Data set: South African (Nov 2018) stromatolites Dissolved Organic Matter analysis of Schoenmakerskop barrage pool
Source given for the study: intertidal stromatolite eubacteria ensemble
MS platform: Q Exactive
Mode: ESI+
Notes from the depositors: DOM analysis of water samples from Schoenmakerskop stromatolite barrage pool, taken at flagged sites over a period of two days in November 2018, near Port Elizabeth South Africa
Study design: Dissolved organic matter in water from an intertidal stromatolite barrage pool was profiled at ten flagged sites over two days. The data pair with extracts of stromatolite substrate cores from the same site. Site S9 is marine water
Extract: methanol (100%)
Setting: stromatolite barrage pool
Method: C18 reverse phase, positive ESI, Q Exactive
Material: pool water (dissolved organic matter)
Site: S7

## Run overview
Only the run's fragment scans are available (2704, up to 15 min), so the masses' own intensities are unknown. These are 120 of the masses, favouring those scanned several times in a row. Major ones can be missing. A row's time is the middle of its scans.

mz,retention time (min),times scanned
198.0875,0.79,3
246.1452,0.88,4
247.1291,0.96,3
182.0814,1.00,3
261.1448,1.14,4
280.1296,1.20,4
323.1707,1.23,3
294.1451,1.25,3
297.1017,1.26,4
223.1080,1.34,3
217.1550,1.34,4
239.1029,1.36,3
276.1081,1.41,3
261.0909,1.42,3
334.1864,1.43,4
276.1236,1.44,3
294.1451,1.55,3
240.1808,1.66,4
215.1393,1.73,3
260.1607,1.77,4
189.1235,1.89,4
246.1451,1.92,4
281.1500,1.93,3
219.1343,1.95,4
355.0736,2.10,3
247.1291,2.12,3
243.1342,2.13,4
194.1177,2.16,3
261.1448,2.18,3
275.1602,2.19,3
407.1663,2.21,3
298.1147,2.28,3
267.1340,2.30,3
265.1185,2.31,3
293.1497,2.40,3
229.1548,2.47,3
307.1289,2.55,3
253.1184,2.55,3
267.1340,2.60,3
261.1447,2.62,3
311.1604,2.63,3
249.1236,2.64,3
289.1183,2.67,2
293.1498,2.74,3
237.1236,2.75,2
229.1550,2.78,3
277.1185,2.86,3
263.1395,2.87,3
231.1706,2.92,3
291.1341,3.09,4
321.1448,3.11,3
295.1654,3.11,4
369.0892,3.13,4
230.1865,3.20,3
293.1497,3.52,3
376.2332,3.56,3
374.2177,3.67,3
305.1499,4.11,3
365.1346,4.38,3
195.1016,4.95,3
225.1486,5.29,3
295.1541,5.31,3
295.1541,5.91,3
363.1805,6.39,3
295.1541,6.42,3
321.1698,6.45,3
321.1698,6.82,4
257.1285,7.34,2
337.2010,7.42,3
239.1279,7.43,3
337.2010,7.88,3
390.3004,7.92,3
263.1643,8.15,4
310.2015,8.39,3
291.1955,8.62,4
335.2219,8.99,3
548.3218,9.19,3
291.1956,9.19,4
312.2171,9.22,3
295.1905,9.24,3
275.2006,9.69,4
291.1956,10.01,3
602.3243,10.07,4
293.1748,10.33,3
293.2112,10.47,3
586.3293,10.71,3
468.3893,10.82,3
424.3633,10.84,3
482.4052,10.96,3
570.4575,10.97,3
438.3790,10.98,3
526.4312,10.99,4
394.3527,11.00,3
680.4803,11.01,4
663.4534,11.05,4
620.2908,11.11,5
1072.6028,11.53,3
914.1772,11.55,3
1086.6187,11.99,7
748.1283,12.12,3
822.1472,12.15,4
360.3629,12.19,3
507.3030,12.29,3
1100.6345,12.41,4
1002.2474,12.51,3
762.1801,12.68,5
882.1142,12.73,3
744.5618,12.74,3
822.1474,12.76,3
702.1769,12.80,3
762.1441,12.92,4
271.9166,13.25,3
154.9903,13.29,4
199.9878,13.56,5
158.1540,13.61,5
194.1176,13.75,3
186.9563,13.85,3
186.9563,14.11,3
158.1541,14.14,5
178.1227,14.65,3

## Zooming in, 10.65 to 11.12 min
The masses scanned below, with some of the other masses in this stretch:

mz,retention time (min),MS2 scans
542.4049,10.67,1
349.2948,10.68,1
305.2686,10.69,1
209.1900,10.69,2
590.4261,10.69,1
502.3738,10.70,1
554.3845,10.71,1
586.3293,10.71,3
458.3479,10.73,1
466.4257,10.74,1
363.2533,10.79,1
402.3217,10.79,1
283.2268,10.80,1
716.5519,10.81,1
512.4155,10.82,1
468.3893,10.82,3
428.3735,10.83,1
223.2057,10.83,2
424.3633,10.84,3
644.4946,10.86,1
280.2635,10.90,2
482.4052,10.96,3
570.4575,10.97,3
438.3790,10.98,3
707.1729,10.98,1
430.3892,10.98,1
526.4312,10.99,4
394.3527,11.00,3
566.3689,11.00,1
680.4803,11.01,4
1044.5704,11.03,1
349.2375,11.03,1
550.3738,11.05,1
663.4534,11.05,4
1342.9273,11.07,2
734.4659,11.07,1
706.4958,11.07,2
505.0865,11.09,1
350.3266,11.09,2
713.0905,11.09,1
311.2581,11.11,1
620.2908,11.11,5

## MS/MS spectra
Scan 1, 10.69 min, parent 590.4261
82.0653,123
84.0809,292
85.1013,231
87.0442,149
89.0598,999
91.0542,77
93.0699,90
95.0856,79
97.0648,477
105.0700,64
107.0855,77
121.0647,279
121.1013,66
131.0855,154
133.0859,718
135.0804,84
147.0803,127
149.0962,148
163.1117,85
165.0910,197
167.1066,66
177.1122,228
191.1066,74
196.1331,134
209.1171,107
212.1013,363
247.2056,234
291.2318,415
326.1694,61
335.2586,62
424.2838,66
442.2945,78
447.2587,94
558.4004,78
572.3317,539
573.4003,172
Ion formula C31H60NO9+; adduct and structure open.
Assigned peaks: m/z 573.4003 C31H57O9+ (loss of NH3) | m/z 558.4004 C30H56NO8+ (loss of CH4O) | m/z 447.2587 C22H39O9+ | m/z 291.2318 C19H31O2+ | m/z 247.2056 C17H27O+ | m/z 209.1171 C12H17O3+ | m/z 196.1331 C11H18NO2+ | m/z 191.1066 C12H15O2+ | m/z 167.1066 C10H15O2+ | m/z 165.0910 C10H13O2+ | m/z 163.1117 C11H15O+ | m/z 149.0962 C10H13O+ | m/z 147.0803 C10H11O+ | m/z 135.0804 C9H11O+ | m/z 131.0855 C10H11+ | m/z 121.0647 C8H9O+ | m/z 107.0855 C8H11+ | m/z 105.0700 C8H9+ | m/z 97.0648 C6H9O+ | m/z 95.0856 C7H11+ | m/z 93.0699 C7H9+ | m/z 91.0542 C7H7+ | m/z 87.0442 C4H7O2+ | m/z 85.1013 C6H13+

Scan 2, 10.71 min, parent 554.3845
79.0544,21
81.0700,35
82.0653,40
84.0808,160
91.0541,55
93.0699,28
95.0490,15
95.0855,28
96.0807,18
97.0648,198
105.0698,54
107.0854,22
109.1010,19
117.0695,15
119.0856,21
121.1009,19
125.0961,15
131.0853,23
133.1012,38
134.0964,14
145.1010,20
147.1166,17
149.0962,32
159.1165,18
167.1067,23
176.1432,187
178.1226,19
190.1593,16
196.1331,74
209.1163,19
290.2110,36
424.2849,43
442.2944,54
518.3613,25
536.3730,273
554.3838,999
Ion formula C34H52NO5+; adduct and structure open.
Assigned peaks: m/z 554.3838 C34H52NO5+ precursor | m/z 536.3730 C34H50NO4+ (loss of H2O) | m/z 518.3613 C34H48NO3+ (loss of 2 H2O) | m/z 442.2944 C27H40NO4+ | m/z 424.2849 C27H38NO3+ | m/z 290.2110 C18H28NO2+ | m/z 209.1163 C12H17O3+ | m/z 196.1331 C11H18NO2+ | m/z 190.1593 C13H20N+ | m/z 178.1226 C11H16NO+ | m/z 176.1432 C12H18N+ | m/z 167.1067 C10H15O2+ | m/z 159.1165 C12H15+ | m/z 149.0962 C10H13O+ | m/z 147.1166 C11H15+ | m/z 145.1010 C11H13+ | m/z 134.0964 C9H12N+ | m/z 133.1012 C10H13+ | m/z 131.0853 C10H11+ | m/z 125.0961 C8H13O+ | m/z 119.0856 C9H11+ | m/z 117.0695 C9H9+ | m/z 109.1010 C8H13+ | m/z 107.0854 C8H11+ | m/z 105.0698 C8H9+ | m/z 97.0648 C6H9O+ | m/z 96.0807 C6H10N+ | m/z 95.0855 C7H11+ | m/z 95.0490 C6H7O+ | m/z 93.0699 C7H9+ | m/z 91.0541 C7H7+ | m/z 84.0808 C5H10N+ | m/z 82.0653 C5H8N+ | m/z 81.0700 C6H9+ | m/z 79.0544 C6H7+

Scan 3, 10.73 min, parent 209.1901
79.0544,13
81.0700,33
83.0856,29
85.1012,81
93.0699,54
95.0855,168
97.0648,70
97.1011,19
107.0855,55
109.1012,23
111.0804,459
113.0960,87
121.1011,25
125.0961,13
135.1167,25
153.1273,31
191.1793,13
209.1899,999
Ion formula C14H25O+; adduct and structure open.
Assigned peaks: m/z 209.1899 C14H25O+ precursor | m/z 153.1273 C10H17O+ (loss of C4H8) | m/z 135.1167 C10H15+ (loss of C4H10O) | m/z 113.0960 C7H13O+ (loss of C7H12) | m/z 111.0804 C7H11O+ (loss of C7H14) | m/z 109.1012 C8H13+ | m/z 107.0855 C8H11+ | m/z 97.1011 C7H13+ | m/z 97.0648 C6H9O+ | m/z 95.0855 C7H11+ | m/z 93.0699 C7H9+ | m/z 85.1012 C6H13+ | m/z 83.0856 C6H11+ | m/z 81.0700 C6H9+

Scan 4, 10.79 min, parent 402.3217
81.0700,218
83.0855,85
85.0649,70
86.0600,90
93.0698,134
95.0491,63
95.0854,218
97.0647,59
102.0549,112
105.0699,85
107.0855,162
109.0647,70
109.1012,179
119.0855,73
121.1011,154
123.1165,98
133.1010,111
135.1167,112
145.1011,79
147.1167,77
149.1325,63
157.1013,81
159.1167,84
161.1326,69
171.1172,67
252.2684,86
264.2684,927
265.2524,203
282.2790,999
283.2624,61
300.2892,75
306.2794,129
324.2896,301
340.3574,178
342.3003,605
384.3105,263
Ion C22H44NO5+, likely [M+H]+ of C22H43NO5; structure open.
Assigned peaks: m/z 384.3105 C22H42NO4+ (loss of H2O) | m/z 342.3003 C20H40NO3+ (loss of C2H4O2) | m/z 324.2896 C20H38NO2+ (loss of C2H6O3) | m/z 306.2794 C20H36NO+ | m/z 300.2892 C18H38NO2+ | m/z 283.2624 C18H35O2+ | m/z 282.2790 C18H36NO+ | m/z 265.2524 C18H33O+ | m/z 264.2684 C18H34N+ | m/z 252.2684 C17H34N+ | m/z 171.1172 C13H15+ | m/z 161.1326 C12H17+ | m/z 159.1167 C12H15+ | m/z 157.1013 C12H13+ | m/z 149.1325 C11H17+ | m/z 147.1167 C11H15+ | m/z 145.1011 C11H13+ | m/z 135.1167 C10H15+ | m/z 133.1010 C10H13+ | m/z 123.1165 C9H15+ | m/z 119.0855 C9H11+ | m/z 109.1012 C8H13+ | m/z 109.0647 C7H9O+ | m/z 107.0855 C8H11+ | m/z 105.0699 C8H9+ | m/z 102.0549 C4H8NO2+ | m/z 97.0647 C6H9O+ | m/z 95.0854 C7H11+ | m/z 95.0491 C6H7O+ | m/z 93.0698 C7H9+ | m/z 86.0600 C4H8NO+ | m/z 85.0649 C5H9O+ | m/z 83.0855 C6H11+ | m/z 81.0700 C6H9+
Ranked candidates for C22H43NO5 [M+H]+: CCCCCCCCCCCCCCC(OC(C)=O)C(O)C(CO)NC(C)=O, p=0.10 | CCCCCCCCCCCCCCC(O)C(O)C(CO)N(C(C)=O)C(C)=O, p=0.05 | [(2R,3S,4R)-2-acetamido-3,4-dihydroxyoctadecyl] acetate, CCCCCCCCCCCCCCC(O)C(O)C(COC(C)=O)NC(C)=O, p=0.03 | CCCCCCCCCCCCCCC(O)C(OC(C)=O)C(CO)NC(C)=O, p=0.03 | something else, p=0.79

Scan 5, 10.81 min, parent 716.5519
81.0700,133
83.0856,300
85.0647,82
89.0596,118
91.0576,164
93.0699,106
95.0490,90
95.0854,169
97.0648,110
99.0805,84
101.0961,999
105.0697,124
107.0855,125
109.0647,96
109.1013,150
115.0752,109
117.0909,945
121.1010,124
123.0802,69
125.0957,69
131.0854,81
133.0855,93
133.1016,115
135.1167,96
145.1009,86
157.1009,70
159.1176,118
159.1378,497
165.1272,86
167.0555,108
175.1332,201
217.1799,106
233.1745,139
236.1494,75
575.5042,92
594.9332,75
Ion C36H78NO12+, likely [M+NH4]+ of C36H74O12; structure open. Class: Organooxygen compounds.
Assigned peaks: m/z 236.1494 C10H22NO5+ | m/z 233.1745 C12H25O4+ | m/z 217.1799 C12H25O3+ | m/z 175.1332 C9H19O3+ | m/z 167.0555 C5H11O6+ | m/z 165.1272 C11H17O+ | m/z 159.1378 C9H19O2+ | m/z 159.1176 C12H15+ | m/z 157.1009 C12H13+ | m/z 145.1009 C11H13+ | m/z 135.1167 C10H15+ | m/z 133.1016 C10H13+ | m/z 133.0855 C6H13O3+ | m/z 131.0854 C10H11+ | m/z 125.0957 C8H13O+ | m/z 123.0802 C8H11O+ | m/z 117.0909 C6H13O2+ | m/z 115.0752 C6H11O2+ | m/z 109.1013 C8H13+ | m/z 109.0647 C7H9O+ | m/z 107.0855 C8H11+ | m/z 105.0697 C8H9+ | m/z 101.0961 C6H13O+ | m/z 99.0805 C6H11O+ | m/z 97.0648 C6H9O+ | m/z 95.0854 C7H11+ | m/z 95.0490 C6H7O+ | m/z 93.0699 C7H9+ | m/z 89.0596 C4H9O2+ | m/z 85.0647 C5H9O+ | m/z 83.0856 C6H11+ | m/z 81.0700 C6H9+
Ranked candidates for C36H74O12 [M+NH4]+: CC(O)COC(C)COC(C)COC(C)COC(C)COC(C)COC(C)COC(C)COC(C)COC(C)COC(C)COC(C)C (in silico), p=0.10 | something else, p=0.90

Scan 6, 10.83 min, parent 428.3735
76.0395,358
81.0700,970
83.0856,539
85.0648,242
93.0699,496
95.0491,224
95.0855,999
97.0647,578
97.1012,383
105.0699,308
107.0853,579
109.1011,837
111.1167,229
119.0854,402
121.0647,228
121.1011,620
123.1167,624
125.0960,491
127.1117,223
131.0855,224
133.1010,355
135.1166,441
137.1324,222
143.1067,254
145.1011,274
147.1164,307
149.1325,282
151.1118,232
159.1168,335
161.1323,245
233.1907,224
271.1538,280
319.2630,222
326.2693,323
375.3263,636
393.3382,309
Tentative composition C25H50NO4+.
Assigned peaks: m/z 375.3263 C25H43O2+ (loss of 2 H2O + NH3) | m/z 326.2693 C19H36NO3+ | m/z 233.1907 C16H25O+ | m/z 161.1323 C12H17+ | m/z 159.1168 C12H15+ | m/z 151.1118 C10H15O+ | m/z 149.1325 C11H17+ | m/z 147.1164 C11H15+ | m/z 145.1011 C11H13+ | m/z 143.1067 C8H15O2+ | m/z 137.1324 C10H17+ | m/z 135.1166 C10H15+ | m/z 133.1010 C10H13+ | m/z 131.0855 C10H11+ | m/z 127.1117 C8H15O+ | m/z 125.0960 C8H13O+ | m/z 123.1167 C9H15+ | m/z 121.0647 C8H9O+ | m/z 119.0854 C9H11+ | m/z 111.1167 C8H15+ | m/z 109.1011 C8H13+ | m/z 107.0853 C8H11+ | m/z 105.0699 C8H9+ | m/z 97.1012 C7H13+ | m/z 97.0647 C6H9O+ | m/z 95.0855 C7H11+ | m/z 95.0491 C6H7O+ | m/z 93.0699 C7H9+ | m/z 85.0648 C5H9O+ | m/z 83.0856 C6H11+ | m/z 81.0700 C6H9+

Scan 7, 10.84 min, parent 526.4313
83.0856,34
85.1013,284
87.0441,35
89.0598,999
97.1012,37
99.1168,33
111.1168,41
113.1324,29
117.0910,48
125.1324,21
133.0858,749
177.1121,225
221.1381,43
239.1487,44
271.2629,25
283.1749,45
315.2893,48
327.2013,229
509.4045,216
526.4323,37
Ion C27H60NO8+, likely [M+NH4]+ of C27H56O8; structure open.
Assigned peaks: m/z 526.4323 C27H60NO8+ precursor | m/z 509.4045 C27H57O8+ (loss of NH3) | m/z 327.2013 C14H31O8+ | m/z 283.1749 C12H27O7+ | m/z 239.1487 C10H23O6+ | m/z 117.0910 C6H13O2+ | m/z 111.1168 C8H15+ | m/z 85.1013 C6H13+
Ranked candidates for C27H56O8 [M+NH4]+: CCCCCCCCCCCCCOCCOCCOCCOCCOCCOCCOCCO, p=0.19 | CCCCCCCCCCCC(C)OCCOCCOCCOCCOCCOCCOCCO (in silico), p=0.10 | something else, p=0.71

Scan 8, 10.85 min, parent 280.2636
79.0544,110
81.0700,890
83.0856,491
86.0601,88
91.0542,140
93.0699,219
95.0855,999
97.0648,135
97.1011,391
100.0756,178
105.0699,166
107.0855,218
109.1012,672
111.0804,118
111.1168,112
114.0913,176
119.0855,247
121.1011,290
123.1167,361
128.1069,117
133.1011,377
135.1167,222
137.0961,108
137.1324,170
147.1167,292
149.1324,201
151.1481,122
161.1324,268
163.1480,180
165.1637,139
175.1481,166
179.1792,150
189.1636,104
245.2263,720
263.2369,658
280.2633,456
Ion formula C18H34NO+; adduct and structure open. Class: Fatty Acyls.
Assigned peaks: m/z 280.2633 C18H34NO+ precursor | m/z 263.2369 C18H31O+ (loss of NH3) | m/z 245.2263 C18H29+ (loss of H2O + NH3) | m/z 179.1792 C13H23+ | m/z 165.1637 C12H21+ | m/z 163.1480 C12H19+ | m/z 151.1481 C11H19+ | m/z 149.1324 C11H17+ | m/z 147.1167 C11H15+ | m/z 137.1324 C10H17+ | m/z 137.0961 C9H13O+ | m/z 135.1167 C10H15+ | m/z 133.1011 C10H13+ | m/z 128.1069 C7H14NO+ | m/z 123.1167 C9H15+ | m/z 119.0855 C9H11+ | m/z 114.0913 C6H12NO+ | m/z 111.1168 C8H15+ | m/z 111.0804 C7H11O+ | m/z 109.1012 C8H13+ | m/z 107.0855 C8H11+ | m/z 105.0699 C8H9+ | m/z 100.0756 C5H10NO+ | m/z 97.1011 C7H13+ | m/z 97.0648 C6H9O+ | m/z 95.0855 C7H11+ | m/z 93.0699 C7H9+ | m/z 91.0542 C7H7+ | m/z 86.0601 C4H8NO+ | m/z 83.0856 C6H11+ | m/z 81.0700 C6H9+ | m/z 79.0544 C6H7+

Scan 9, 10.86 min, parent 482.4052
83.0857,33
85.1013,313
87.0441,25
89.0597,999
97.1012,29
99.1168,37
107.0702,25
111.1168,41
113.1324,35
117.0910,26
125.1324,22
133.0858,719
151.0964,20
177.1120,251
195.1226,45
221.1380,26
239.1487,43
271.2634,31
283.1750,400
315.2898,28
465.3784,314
Ion C25H56NO7+, likely [M+NH4]+ of C25H52O7; structure open.
Assigned peaks: m/z 465.3784 C25H53O7+ (loss of NH3) | m/z 283.1750 C12H27O7+ | m/z 239.1487 C10H23O6+ | m/z 195.1226 C8H19O5+ | m/z 111.1168 C8H15+ | m/z 85.1013 C6H13+

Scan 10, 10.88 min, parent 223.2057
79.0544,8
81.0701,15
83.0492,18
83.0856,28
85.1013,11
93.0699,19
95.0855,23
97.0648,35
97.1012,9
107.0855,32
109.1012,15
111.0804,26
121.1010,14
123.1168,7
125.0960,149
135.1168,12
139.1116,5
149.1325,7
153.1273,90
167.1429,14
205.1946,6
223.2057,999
Ion formula C15H27O+; adduct and structure open.
Assigned peaks: m/z 223.2057 C15H27O+ precursor | m/z 205.1946 C15H25+ (loss of H2O) | m/z 167.1429 C11H19O+ (loss of C4H8) | m/z 153.1273 C10H17O+ (loss of C5H10) | m/z 149.1325 C11H17+ (loss of C4H10O) | m/z 135.1168 C10H15+ (loss of C5H12O) | m/z 125.0960 C8H13O+ (loss of C7H14) | m/z 123.1168 C9H15+ | m/z 111.0804 C7H11O+ | m/z 109.1012 C8H13+ | m/z 107.0855 C8H11+ | m/z 97.1012 C7H13+ | m/z 97.0648 C6H9O+ | m/z 95.0855 C7H11+ | m/z 93.0699 C7H9+ | m/z 85.1013 C6H13+ | m/z 83.0856 C6H11+ | m/z 83.0492 C5H7O+ | m/z 81.0701 C6H9+ | m/z 79.0544 C6H7+

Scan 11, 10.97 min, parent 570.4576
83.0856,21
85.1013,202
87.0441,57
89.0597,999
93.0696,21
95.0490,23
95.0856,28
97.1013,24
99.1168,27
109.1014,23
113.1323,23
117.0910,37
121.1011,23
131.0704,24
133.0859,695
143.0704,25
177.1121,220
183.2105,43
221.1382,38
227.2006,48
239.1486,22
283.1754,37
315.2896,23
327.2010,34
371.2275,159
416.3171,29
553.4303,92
Level 3: related to the [M+NH4]+ ion of Polidocanol, CCCCCCCCCCCCOCCOCCOCCOCCOCCOCCOCCOCCOCCO, with -CH2O (-30.0106 Da). (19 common, 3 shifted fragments) Formula C29H60O9, [M+NH4]+. Treat the relationship as a lead only.
Assigned peaks: m/z 553.4303 C29H61O9+ (loss of NH3) | m/z 371.2275 C16H35O9+ | m/z 327.2010 C14H31O8+ | m/z 283.1754 C12H27O7+ | m/z 239.1486 C10H23O6+ | m/z 221.1382 C10H21O5+ | m/z 183.2105 C13H27+ | m/z 177.1121 C8H17O4+ | m/z 133.0859 C6H13O3+ | m/z 131.0704 C6H11O3+ | m/z 117.0910 C6H13O2+ | m/z 113.1323 C8H17+ | m/z 99.1168 C7H15+ | m/z 97.1013 C7H13+ | m/z 89.0597 C4H9O2+ | m/z 87.0441 C4H7O2+ | m/z 85.1013 C6H13+ | m/z 83.0856 C6H11+

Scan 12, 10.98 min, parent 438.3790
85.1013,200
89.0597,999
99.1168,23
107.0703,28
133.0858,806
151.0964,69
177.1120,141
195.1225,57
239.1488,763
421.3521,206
Ion C23H52NO6+, likely [M+NH4]+ of C23H48O6; structure open. Class: Organooxygen compounds.
Assigned peaks: m/z 421.3521 C23H49O6+ (loss of NH3) | m/z 239.1488 C10H23O6+ | m/z 195.1225 C8H19O5+ | m/z 151.0964 C6H15O4+ | m/z 85.1013 C6H13+

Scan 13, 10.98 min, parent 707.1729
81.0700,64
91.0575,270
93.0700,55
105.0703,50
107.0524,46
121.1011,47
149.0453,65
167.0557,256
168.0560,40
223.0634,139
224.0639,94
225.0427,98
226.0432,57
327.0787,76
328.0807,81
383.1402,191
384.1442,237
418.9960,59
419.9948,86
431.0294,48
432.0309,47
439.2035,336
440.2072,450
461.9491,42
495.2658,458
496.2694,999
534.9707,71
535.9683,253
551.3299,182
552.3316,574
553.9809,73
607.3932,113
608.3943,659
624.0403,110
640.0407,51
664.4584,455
Small ions: 105.0703 C8H9+, 93.0700 C7H9+, 81.0700 C6H9+. No confident formula. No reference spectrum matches.

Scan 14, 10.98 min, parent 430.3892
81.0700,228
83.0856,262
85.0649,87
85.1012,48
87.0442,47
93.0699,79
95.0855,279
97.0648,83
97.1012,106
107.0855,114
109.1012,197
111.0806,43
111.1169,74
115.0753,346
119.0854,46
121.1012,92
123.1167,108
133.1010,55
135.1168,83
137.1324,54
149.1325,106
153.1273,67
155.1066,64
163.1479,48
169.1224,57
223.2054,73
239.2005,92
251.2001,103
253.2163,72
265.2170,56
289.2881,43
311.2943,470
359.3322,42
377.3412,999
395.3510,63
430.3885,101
Ion C25H52NO4+, likely [M+NH4]+ of C25H48O4; structure open.
Assigned peaks: m/z 430.3885 C25H52NO4+ precursor | m/z 395.3510 C25H47O3+ (loss of H2O + NH3) | m/z 377.3412 C25H45O2+ (loss of 2 H2O + NH3) | m/z 311.2943 C20H39O2+ | m/z 223.2054 C15H27O+ | m/z 169.1224 C10H17O2+ | m/z 163.1479 C12H19+ | m/z 155.1066 C9H15O2+ | m/z 153.1273 C10H17O+ | m/z 149.1325 C11H17+ | m/z 137.1324 C10H17+ | m/z 135.1168 C10H15+ | m/z 133.1010 C10H13+ | m/z 123.1167 C9H15+ | m/z 119.0854 C9H11+ | m/z 115.0753 C6H11O2+ | m/z 111.1169 C8H15+ | m/z 111.0806 C7H11O+ | m/z 109.1012 C8H13+ | m/z 107.0855 C8H11+ | m/z 97.1012 C7H13+ | m/z 97.0648 C6H9O+ | m/z 95.0855 C7H11+ | m/z 93.0699 C7H9+ | m/z 87.0442 C4H7O2+ | m/z 85.1012 C6H13+ | m/z 85.0649 C5H9O+ | m/z 83.0856 C6H11+ | m/z 81.0700 C6H9+

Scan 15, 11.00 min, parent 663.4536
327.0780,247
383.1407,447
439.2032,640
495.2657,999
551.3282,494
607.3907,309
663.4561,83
Tris(2,4-di-tert-butylphenyl)phosphate, C42H63O4P, [M+H]+, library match (level 2). SMILES CC(C)(C)c1ccc(OP(=O)(Oc2ccc(C(C)(C)C)cc2C(C)(C)C)Oc2ccc(C(C)(C)C)cc2C(C)(C)C)c(C(C)(C)C)c1.
Assigned peaks: m/z 663.4561 C42H64O4P+ precursor | m/z 607.3907 C38H56O4P+ (loss of C4H8) | m/z 551.3282 C34H48O4P+ | m/z 495.2657 C30H40O4P+ | m/z 439.2032 C26H32O4P+ | m/z 383.1407 C22H24O4P+

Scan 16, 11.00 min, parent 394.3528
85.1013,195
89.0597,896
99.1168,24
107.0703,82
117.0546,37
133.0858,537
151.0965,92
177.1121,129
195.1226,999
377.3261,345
Ion C21H48NO5+, likely [M+NH4]+ of C21H44O5; structure open. Class: Organooxygen compounds.
Assigned peaks: m/z 377.3261 C21H45O5+ (loss of NH3) | m/z 195.1226 C8H19O5+ | m/z 151.0965 C6H15O4+ | m/z 107.0703 C4H11O3+ | m/z 85.1013 C6H13+
Ranked candidates for C21H44O5 [M+NH4]+: 2-[2-[2-(2-tridecoxyethoxy)ethoxy]ethoxy]ethanol, CCCCCCCCCCCCCOCCOCCOCCOCCO, p=0.13 | 2-[2-[2-(2-tridecan-7-yloxyethoxy)ethoxy]ethoxy]ethanol, CCCCCCC(CCCCCC)OCCOCCOCCOCCO, p=0.06 | CCCCCCCCCCCC(C)OCCOCCOCCOCCO (in silico), p=0.04 | something else, p=0.77

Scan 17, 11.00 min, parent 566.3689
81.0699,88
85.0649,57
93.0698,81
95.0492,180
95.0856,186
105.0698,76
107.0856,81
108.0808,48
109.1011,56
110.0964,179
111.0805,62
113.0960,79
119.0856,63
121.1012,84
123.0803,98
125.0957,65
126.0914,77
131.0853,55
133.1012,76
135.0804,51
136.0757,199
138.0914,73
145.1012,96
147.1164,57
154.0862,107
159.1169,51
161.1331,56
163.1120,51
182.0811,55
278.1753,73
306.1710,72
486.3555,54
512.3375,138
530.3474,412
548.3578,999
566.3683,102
Ion formula C31H52NO8+; adduct and structure open.
Assigned peaks: m/z 566.3683 C31H52NO8+ precursor | m/z 548.3578 C31H50NO7+ (loss of H2O) | m/z 530.3474 C31H48NO6+ (loss of 2 H2O) | m/z 512.3375 C31H46NO5+ (loss of 3 H2O) | m/z 278.1753 C16H24NO3+ | m/z 182.0811 C9H12NO3+ | m/z 163.1120 C11H15O+ | m/z 161.1331 C12H17+ | m/z 159.1169 C12H15+ | m/z 154.0862 C8H12NO2+ | m/z 147.1164 C11H15+ | m/z 145.1012 C11H13+ | m/z 138.0914 C8H12NO+ | m/z 136.0757 C8H10NO+ | m/z 135.0804 C9H11O+ | m/z 133.1012 C10H13+ | m/z 131.0853 C10H11+ | m/z 126.0914 C7H12NO+ | m/z 125.0957 C8H13O+ | m/z 123.0803 C8H11O+ | m/z 119.0856 C9H11+ | m/z 113.0960 C7H13O+ | m/z 111.0805 C7H11O+ | m/z 110.0964 C7H12N+ | m/z 109.1011 C8H13+ | m/z 108.0808 C7H10N+ | m/z 107.0856 C8H11+ | m/z 105.0698 C8H9+ | m/z 95.0856 C7H11+ | m/z 95.0492 C6H7O+ | m/z 93.0698 C7H9+ | m/z 85.0649 C5H9O+ | m/z 81.0699 C6H9+

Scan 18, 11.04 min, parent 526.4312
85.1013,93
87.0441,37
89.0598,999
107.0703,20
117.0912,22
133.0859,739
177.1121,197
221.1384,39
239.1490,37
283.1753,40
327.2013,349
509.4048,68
Ion C27H60NO8+, likely [M+NH4]+ of C27H56O8; structure open. Class: Organooxygen compounds.
Assigned peaks: m/z 509.4048 C27H57O8+ (loss of NH3) | m/z 327.2013 C14H31O8+ | m/z 85.1013 C6H13+
Ranked candidates for C27H56O8 [M+NH4]+: CCCCCCCCCCCCCOCCOCCOCCOCCOCCOCCOCCO, p=0.19 | CCCCCCCCCCCC(C)OCCOCCOCCOCCOCCOCCOCCO (in silico), p=0.10 | something else, p=0.71

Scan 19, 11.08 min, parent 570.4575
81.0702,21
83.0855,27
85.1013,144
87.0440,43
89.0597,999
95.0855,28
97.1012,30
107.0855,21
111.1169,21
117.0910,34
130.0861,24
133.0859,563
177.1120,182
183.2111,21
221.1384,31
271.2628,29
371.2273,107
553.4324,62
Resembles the [M+NH4]+ spectrum of Polidocanol (CCCCCCCCCCCCOCCOCCOCCOCCOCCOCCOCCOCCOCCO, m/z 600.4681); the precursor differs by -CH2O. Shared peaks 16, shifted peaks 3. Formula C29H60O9, [M+NH4]+. The link is tentative.
Assigned peaks: m/z 553.4324 C29H61O9+ (loss of NH3) | m/z 371.2273 C16H35O9+ | m/z 271.2628 C17H35O2+ | m/z 221.1384 C10H21O5+ | m/z 183.2111 C13H27+ | m/z 177.1120 C8H17O4+ | m/z 133.0859 C6H13O3+ | m/z 117.0910 C6H13O2+ | m/z 111.1169 C8H15+ | m/z 97.1012 C7H13+ | m/z 89.0597 C4H9O2+ | m/z 87.0440 C4H7O2+ | m/z 85.1013 C6H13+ | m/z 83.0855 C6H11+

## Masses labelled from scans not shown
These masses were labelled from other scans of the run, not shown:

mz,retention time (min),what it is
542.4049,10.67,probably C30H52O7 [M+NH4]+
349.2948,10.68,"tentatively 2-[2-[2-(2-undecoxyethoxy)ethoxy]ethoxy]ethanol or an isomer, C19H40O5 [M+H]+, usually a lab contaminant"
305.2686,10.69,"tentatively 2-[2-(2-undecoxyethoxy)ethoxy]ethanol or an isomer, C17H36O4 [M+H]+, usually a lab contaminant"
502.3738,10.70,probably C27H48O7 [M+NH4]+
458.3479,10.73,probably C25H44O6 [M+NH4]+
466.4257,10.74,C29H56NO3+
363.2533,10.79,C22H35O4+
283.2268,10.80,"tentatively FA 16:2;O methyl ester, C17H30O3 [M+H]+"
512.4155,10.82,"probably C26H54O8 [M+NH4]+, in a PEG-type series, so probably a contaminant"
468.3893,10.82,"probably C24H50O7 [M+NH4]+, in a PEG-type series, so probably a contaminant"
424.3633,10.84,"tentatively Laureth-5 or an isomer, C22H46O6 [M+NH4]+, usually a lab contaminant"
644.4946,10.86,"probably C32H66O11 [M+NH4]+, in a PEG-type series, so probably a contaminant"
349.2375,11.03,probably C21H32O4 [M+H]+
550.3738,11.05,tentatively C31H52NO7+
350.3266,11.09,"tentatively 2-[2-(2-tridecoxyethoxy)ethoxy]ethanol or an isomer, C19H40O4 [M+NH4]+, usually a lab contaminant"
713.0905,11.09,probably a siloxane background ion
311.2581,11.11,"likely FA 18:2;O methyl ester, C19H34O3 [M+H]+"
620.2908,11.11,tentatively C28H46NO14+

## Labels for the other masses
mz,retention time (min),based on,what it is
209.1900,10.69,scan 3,C14H25O+
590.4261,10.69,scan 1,C31H60NO9+
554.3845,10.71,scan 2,C34H52NO5+
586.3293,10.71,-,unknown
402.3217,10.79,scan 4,probably C22H43NO5 [M+H]+
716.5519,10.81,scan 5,probably C36H74O12 [M+NH4]+
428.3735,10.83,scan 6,tentatively C25H50NO4+
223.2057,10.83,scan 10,C15H27O+
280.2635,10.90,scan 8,C18H34NO+
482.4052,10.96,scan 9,"probably C25H52O7 [M+NH4]+, in a PEG-type series, so probably a contaminant"
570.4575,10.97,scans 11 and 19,"probably C29H60O9 [M+NH4]+, in a PEG-type series, so probably a contaminant"
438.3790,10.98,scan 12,"probably C23H48O6 [M+NH4]+, in a PEG-type series, so probably a contaminant"
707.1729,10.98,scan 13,unknown
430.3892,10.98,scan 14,probably C25H48O4 [M+NH4]+
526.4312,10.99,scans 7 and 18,"probably C27H56O8 [M+NH4]+, in a PEG-type series, so probably a contaminant"
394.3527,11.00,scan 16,"probably C21H44O5 [M+NH4]+, in a PEG-type series, so probably a contaminant"
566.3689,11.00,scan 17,C31H52NO8+
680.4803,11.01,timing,"probably [M+NH4]+ of the molecule that gives 663.4534 (putatively Tris(2,4-di-tert-butylphenyl)phosphate), usually a lab contaminant"
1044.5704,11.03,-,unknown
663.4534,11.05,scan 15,"putatively Tris(2,4-di-tert-butylphenyl)phosphate, C42H63O4P [M+H]+, usually a lab contaminant"
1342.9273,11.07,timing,"probably [2M+NH4]+ of the molecule that gives 663.4534 (putatively Tris(2,4-di-tert-butylphenyl)phosphate), usually a lab contaminant"
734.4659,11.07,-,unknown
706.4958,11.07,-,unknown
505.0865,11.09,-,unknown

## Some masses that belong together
- At 11.05 min, 3 masses probably come from one molecule, putatively Tris(2,4-di-tert-butylphenyl)phosphate (C42H63O4P), usually a lab contaminant: 663.4534 [M+H]+, 680.4803 [M+NH4]+ and 1342.9273 [2M+NH4]+.